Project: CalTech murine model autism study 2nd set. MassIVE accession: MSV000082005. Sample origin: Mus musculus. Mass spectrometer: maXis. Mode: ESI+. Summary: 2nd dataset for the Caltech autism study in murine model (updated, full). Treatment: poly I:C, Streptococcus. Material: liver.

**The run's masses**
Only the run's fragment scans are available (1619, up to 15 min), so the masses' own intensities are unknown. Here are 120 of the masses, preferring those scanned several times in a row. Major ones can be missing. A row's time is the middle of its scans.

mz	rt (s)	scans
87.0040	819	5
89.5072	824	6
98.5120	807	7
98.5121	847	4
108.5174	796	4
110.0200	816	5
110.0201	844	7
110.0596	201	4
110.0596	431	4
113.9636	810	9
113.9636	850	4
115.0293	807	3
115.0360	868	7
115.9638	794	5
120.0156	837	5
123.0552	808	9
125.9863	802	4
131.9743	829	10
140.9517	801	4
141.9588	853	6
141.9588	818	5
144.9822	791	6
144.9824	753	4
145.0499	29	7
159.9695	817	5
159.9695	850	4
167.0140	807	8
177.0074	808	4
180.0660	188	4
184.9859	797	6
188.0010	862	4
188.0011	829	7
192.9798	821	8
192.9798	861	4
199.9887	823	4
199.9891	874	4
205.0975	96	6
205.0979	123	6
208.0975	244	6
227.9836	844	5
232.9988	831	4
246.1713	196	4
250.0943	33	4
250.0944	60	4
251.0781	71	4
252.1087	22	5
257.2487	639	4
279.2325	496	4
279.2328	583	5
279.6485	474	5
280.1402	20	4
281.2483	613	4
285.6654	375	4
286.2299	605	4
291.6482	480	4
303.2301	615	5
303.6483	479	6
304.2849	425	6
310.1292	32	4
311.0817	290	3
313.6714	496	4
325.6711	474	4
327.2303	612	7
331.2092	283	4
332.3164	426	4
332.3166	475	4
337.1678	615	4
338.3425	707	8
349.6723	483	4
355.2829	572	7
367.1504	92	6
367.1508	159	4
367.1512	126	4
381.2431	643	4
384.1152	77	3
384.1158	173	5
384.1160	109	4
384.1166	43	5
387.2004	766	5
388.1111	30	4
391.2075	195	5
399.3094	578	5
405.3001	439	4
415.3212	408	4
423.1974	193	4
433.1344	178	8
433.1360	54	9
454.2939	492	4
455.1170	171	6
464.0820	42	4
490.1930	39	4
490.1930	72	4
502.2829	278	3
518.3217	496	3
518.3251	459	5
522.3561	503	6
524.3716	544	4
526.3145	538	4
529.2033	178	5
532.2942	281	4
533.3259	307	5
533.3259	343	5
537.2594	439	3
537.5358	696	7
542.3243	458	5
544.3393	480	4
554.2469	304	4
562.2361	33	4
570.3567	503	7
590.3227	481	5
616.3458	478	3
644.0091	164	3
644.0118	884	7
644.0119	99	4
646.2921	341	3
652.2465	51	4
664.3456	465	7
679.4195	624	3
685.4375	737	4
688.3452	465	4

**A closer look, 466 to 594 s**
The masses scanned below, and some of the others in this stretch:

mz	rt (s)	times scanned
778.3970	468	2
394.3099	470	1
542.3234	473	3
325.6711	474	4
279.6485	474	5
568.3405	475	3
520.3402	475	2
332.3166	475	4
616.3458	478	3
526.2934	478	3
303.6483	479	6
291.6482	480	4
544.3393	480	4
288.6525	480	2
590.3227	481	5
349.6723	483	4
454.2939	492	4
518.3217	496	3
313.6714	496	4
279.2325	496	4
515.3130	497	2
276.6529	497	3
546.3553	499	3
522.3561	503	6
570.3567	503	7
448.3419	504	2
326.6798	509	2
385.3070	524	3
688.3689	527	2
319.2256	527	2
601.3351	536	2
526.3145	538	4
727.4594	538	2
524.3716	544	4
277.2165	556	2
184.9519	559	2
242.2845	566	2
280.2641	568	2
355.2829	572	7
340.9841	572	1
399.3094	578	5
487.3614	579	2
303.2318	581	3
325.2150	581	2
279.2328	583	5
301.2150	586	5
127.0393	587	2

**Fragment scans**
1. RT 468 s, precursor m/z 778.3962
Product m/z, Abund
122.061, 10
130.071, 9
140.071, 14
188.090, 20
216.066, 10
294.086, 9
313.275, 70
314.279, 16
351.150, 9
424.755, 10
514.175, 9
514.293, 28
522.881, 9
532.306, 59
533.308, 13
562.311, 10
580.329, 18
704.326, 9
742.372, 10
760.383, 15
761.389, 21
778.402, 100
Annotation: Precursor loses H2O to 760.383. Low-mass fragments fit 122.061 C7H8NO+.

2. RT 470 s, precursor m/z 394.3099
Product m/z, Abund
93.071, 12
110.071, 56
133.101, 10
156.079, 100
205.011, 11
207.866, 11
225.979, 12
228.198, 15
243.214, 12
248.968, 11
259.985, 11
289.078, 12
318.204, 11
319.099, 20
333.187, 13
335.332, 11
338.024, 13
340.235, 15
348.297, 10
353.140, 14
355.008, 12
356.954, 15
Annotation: Low-mass fragments fit 133.101 C10H13+, 93.071 C7H9+.

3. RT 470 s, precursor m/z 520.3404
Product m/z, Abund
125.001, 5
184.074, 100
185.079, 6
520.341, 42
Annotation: Probably LPC 18:2, C26H50NO7P, as [M+H]+. Estimated probability 0.84.
Annotated peaks:
- 184.074 C5H15NO4P+
- 520.341 C26H51NO7P+ (precursor)

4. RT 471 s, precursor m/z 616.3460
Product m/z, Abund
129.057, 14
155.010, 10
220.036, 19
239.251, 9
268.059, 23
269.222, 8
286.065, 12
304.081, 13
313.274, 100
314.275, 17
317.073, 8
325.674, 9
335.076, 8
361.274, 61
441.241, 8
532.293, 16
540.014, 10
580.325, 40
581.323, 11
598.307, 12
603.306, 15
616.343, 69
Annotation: Likely formula C27H54NO12P ([M+H]+, ion C27H55NO12P+). Estimated probability 0.74. Class: Glycerophospholipids. A better scan would help confirm this.
Candidates for C27H54NO12P [M+H]+, with the chance of each:
- CCCCCCCCCCCCCCCC(=O)OCC(O)COP(=O)(O)OCCNCC1(O)OCC(O)C(O)C1O, p=28%
- CCCCCCCCCCCCCCCC(=O)OC(CO)COP(=O)(O)OCCNCC1(O)OCC(O)C(O)C1O, p=9%
- not listed, p=63%
Annotated peaks:
- 129.057 C9H7N+•
- 155.010 C3H8O5P+
- 220.036 C7H11NO5P+
- 268.059 C8H15NO7P+
- 313.274 C19H37O3+
- 580.325 C27H51NO10P+ (loss of 2 H2O)
- 616.343 C27H55NO12P+ (precursor)

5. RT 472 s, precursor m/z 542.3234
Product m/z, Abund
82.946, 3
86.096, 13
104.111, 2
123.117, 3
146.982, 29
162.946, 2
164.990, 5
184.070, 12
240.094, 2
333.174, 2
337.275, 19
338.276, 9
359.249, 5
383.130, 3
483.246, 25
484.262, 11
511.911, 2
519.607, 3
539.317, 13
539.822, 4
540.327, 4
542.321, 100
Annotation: Appears at about the same time as scan 3, and the two masses fit one molecule, C26H50NO7P, as [M+H]+ there and [M+Na]+ here. That would make the ion C26H50NNaO7P+.

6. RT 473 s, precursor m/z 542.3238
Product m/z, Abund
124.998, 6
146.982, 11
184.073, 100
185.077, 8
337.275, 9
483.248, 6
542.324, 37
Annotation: Elutes with scan 3, and the two masses fit one molecule, C26H50NO7P, as [M+H]+ there and [M+Na]+ here. The ion is then C26H50NNaO7P+.
Annotated peaks:
- 146.982 C2H5NaO4P+
- 337.275 C21H37O3+
- 483.248 C23H41NaO7P+ (loss of C3H9N)
- 542.324 C26H50NNaO7P+ (precursor)

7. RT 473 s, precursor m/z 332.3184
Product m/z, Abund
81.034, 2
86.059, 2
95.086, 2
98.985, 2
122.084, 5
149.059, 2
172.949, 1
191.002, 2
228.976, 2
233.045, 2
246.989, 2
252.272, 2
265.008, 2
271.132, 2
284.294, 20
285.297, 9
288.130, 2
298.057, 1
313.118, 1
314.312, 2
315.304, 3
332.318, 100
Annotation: Best ion formula, uncertain: C19H42NO3+. A better scan would help confirm this.

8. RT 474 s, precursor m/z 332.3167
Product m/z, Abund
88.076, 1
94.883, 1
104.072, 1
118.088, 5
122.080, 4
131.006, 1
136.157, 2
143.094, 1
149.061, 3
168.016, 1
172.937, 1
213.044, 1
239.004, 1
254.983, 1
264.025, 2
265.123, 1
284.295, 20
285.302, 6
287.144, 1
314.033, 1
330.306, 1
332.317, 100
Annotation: Best ion formula, uncertain: C19H42NO3+. Estimated probability 0.80.
Annotated peaks:
- 88.076 C4H10NO+
- 284.295 C18H38NO+ (loss of CH4O2)
- 332.317 C19H42NO3+ (precursor)

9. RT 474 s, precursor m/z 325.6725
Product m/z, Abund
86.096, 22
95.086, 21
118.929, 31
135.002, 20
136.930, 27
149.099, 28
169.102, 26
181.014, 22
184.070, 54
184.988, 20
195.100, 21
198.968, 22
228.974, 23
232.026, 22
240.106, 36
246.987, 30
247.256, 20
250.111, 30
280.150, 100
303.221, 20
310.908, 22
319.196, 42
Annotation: Low-mass fragments fit 95.086 C7H11+, 86.096 C5H12N+.

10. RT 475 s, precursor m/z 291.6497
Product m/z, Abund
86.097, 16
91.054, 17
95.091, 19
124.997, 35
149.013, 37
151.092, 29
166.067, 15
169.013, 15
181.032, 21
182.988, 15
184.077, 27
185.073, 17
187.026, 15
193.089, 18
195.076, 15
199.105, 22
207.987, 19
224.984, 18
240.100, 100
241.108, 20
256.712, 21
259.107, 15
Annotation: Low-mass fragments fit 91.054 C7H7+, 86.097 C5H12N+. Possible markers: 91.054 (benzyl or tropylium), 86.097 (leucine or isoleucine immonium).

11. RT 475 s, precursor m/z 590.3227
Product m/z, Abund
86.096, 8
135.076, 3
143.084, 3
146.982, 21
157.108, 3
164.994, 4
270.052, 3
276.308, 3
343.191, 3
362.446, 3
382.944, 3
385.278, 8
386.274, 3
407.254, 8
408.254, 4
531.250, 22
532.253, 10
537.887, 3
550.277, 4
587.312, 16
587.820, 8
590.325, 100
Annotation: A weak lead: LPC 22:6, C30H50NO7P, [M+Na]+. Estimated probability 0.52.
Annotated peaks:
- 86.096 C5H12N+
- 146.982 C2H5NaO4P+
- 164.994 C2H7NaO5P+
- 343.191 C21H27O4+
- 385.278 C28H35N+•
- 407.254 C18H41NaO6P+
- 531.250 C27H41NaO7P+ (loss of C3H9N)
- 590.325 C30H50NNaO7P+ (precursor)

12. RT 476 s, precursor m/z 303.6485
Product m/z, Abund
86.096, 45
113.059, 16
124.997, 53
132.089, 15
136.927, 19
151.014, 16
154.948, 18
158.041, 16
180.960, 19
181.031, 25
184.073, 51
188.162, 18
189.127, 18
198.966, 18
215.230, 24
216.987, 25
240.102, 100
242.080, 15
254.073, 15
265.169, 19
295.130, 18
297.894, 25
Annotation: Low-mass fragments fit 86.096 C5H12N+.

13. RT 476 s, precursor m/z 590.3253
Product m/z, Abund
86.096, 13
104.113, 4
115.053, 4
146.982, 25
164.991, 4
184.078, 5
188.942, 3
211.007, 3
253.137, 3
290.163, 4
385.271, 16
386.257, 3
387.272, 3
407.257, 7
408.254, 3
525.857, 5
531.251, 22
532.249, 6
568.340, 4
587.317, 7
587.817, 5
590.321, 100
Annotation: A weak lead: LPC 22:6, C30H50NO7P, [M+Na]+. A better scan would help confirm this. Estimated probability 0.68.
Annotated peaks:
- 86.096 C5H12N+
- 146.982 C2H5NaO4P+
- 531.251 C27H41NaO7P+ (loss of C3H9N)
- 590.321 C30H50NNaO7P+ (precursor)

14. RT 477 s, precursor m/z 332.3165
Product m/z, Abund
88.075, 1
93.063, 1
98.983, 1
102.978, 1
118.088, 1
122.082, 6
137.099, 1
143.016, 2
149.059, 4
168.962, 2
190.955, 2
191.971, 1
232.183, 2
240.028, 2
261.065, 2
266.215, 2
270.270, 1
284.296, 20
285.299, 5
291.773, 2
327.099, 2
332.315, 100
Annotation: Best ion formula, uncertain: C19H42NO3+. Estimated probability 0.79.
Annotated peaks:
- 88.075 C4H10NO+
- 122.082 C4H12NO3+
- 284.296 C18H38NO+ (loss of CH4O2)
- 332.315 C19H42NO3+ (precursor)

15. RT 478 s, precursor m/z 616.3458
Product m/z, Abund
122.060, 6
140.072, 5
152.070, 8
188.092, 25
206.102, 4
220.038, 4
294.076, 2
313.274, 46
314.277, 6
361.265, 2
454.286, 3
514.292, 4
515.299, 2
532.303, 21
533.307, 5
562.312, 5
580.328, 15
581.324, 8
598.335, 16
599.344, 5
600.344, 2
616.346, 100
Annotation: Likely formula C27H54NO12P ([M+H]+, ion C27H55NO12P+). Estimated probability 0.85. Class: Glycerophospholipids.
Candidates for C27H54NO12P [M+H]+, with the chance of each:
- CCCCCCCCCCCCCCCC(=O)OCC(O)COP(=O)(O)OCCNCC1(O)OCC(O)C(O)C1O, p=18%
- CCCCCCCCCCCCCCCC(=O)OC(CO)COP(=O)(O)OCCNCC1(O)OCC(O)C(O)C1O, p=12%
- not listed, p=70%
Annotated peaks:
- 122.060 C7H8NO+
- 140.072 C7H10NO2+
- 188.092 C8H14NO4+
- 206.102 C8H16NO5+
- 220.038 C7H11NO5P+
- 313.274 C19H37O3+
- 514.292 C26H45NO7P+
- 515.299 C23H48O10P+
- 532.303 C26H47NO8P+
- 580.328 C27H51NO10P+ (loss of 2 H2O)
- 598.335 C27H53NO11P+ (loss of H2O)
- 616.346 C27H55NO12P+ (precursor)

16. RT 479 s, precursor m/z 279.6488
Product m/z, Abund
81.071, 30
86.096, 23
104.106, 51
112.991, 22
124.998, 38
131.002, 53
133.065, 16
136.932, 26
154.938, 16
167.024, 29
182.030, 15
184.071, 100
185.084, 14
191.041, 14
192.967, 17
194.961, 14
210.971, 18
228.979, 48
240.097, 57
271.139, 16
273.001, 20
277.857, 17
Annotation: Unknown.

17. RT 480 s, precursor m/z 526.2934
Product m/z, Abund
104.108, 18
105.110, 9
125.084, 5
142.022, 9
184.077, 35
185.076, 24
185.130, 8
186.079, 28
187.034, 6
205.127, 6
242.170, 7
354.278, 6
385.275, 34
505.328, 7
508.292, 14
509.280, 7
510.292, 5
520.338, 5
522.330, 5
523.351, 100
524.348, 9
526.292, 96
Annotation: The ion is C27H45NO7P+. A better scan would help confirm this.

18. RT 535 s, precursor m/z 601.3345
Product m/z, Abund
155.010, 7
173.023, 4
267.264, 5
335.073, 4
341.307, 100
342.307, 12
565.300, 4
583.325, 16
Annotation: Probably LPI 18:0, C27H53O12P, as [M+H]+. Estimated probability 0.88.
Annotated peaks:
- 155.010 C3H8O5P+
- 335.073 C9H20O11P+
- 341.307 C21H41O3+
- 583.325 C27H52O11P+ (loss of H2O)

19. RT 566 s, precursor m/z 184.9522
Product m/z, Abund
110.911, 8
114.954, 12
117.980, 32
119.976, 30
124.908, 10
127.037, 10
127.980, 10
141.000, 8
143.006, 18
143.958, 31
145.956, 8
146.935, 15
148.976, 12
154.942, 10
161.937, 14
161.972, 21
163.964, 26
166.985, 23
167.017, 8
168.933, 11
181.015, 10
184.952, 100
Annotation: Reads as inorganic or metal-containing ion. Estimated probability 0.65.

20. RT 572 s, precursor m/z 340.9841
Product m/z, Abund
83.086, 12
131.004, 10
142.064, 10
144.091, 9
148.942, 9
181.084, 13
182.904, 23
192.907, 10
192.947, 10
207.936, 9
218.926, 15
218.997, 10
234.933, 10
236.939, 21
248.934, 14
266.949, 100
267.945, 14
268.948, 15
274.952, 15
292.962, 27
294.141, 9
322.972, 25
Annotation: Reads as inorganic or metal-containing ion. Estimated probability 0.65.

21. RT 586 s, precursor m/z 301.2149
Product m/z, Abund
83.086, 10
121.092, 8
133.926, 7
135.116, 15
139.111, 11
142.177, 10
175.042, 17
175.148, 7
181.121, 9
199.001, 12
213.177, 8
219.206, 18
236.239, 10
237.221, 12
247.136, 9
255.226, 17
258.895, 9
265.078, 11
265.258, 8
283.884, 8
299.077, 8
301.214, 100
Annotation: The ion is C18H30NaO2+. Another ion of the same compound would help confirm this.

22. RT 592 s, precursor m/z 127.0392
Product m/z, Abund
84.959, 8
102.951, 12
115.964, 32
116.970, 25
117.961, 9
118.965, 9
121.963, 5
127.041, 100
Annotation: Best ion formula, uncertain: C6H7O3+.

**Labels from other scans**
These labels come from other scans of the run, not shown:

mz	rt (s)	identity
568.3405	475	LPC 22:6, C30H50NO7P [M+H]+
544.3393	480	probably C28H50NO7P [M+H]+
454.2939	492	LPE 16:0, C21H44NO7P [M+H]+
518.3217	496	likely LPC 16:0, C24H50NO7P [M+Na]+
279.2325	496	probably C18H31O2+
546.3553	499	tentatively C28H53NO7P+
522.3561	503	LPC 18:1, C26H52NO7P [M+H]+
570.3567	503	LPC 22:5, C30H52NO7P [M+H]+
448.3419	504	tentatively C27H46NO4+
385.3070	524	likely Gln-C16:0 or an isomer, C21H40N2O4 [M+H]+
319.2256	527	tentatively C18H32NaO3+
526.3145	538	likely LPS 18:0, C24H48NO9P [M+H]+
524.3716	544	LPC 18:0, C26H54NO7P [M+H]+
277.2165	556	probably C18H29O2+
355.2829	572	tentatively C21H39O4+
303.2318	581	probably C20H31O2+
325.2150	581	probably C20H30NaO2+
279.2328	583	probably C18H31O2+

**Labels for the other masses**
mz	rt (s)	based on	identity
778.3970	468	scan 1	unlabelled
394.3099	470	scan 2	unlabelled
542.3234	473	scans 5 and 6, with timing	probably [M+Na]+ of the molecule that gives 520.3402 (likely LPC 18:2)
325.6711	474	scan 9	unlabelled
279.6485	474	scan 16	unlabelled
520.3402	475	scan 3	likely LPC 18:2, C26H50NO7P [M+H]+
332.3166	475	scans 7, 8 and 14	tentatively C19H42NO3+
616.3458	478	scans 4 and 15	probably C27H54NO12P [M+H]+
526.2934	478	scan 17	probably C27H45NO7P+
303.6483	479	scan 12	unlabelled
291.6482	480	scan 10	unlabelled
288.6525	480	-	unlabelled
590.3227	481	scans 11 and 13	tentatively LPC 22:6, C30H50NO7P [M+Na]+
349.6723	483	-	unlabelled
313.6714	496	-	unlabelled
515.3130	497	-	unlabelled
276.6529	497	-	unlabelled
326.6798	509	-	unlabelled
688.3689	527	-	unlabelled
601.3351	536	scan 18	likely LPI 18:0, C27H53O12P [M+H]+
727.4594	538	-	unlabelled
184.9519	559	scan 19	probably an inorganic or metal-containing ion
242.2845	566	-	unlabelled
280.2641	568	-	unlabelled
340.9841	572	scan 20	probably an inorganic or metal-containing ion
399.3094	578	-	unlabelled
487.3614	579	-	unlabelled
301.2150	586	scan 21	probably C18H30NaO2+
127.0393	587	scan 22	tentatively C6H7O3+

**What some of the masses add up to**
- At 475 s, 2 masses probably come from one molecule, likely LPC 18:2 (C26H50NO7P): 520.3402 [M+H]+ and 542.3234 [M+Na]+.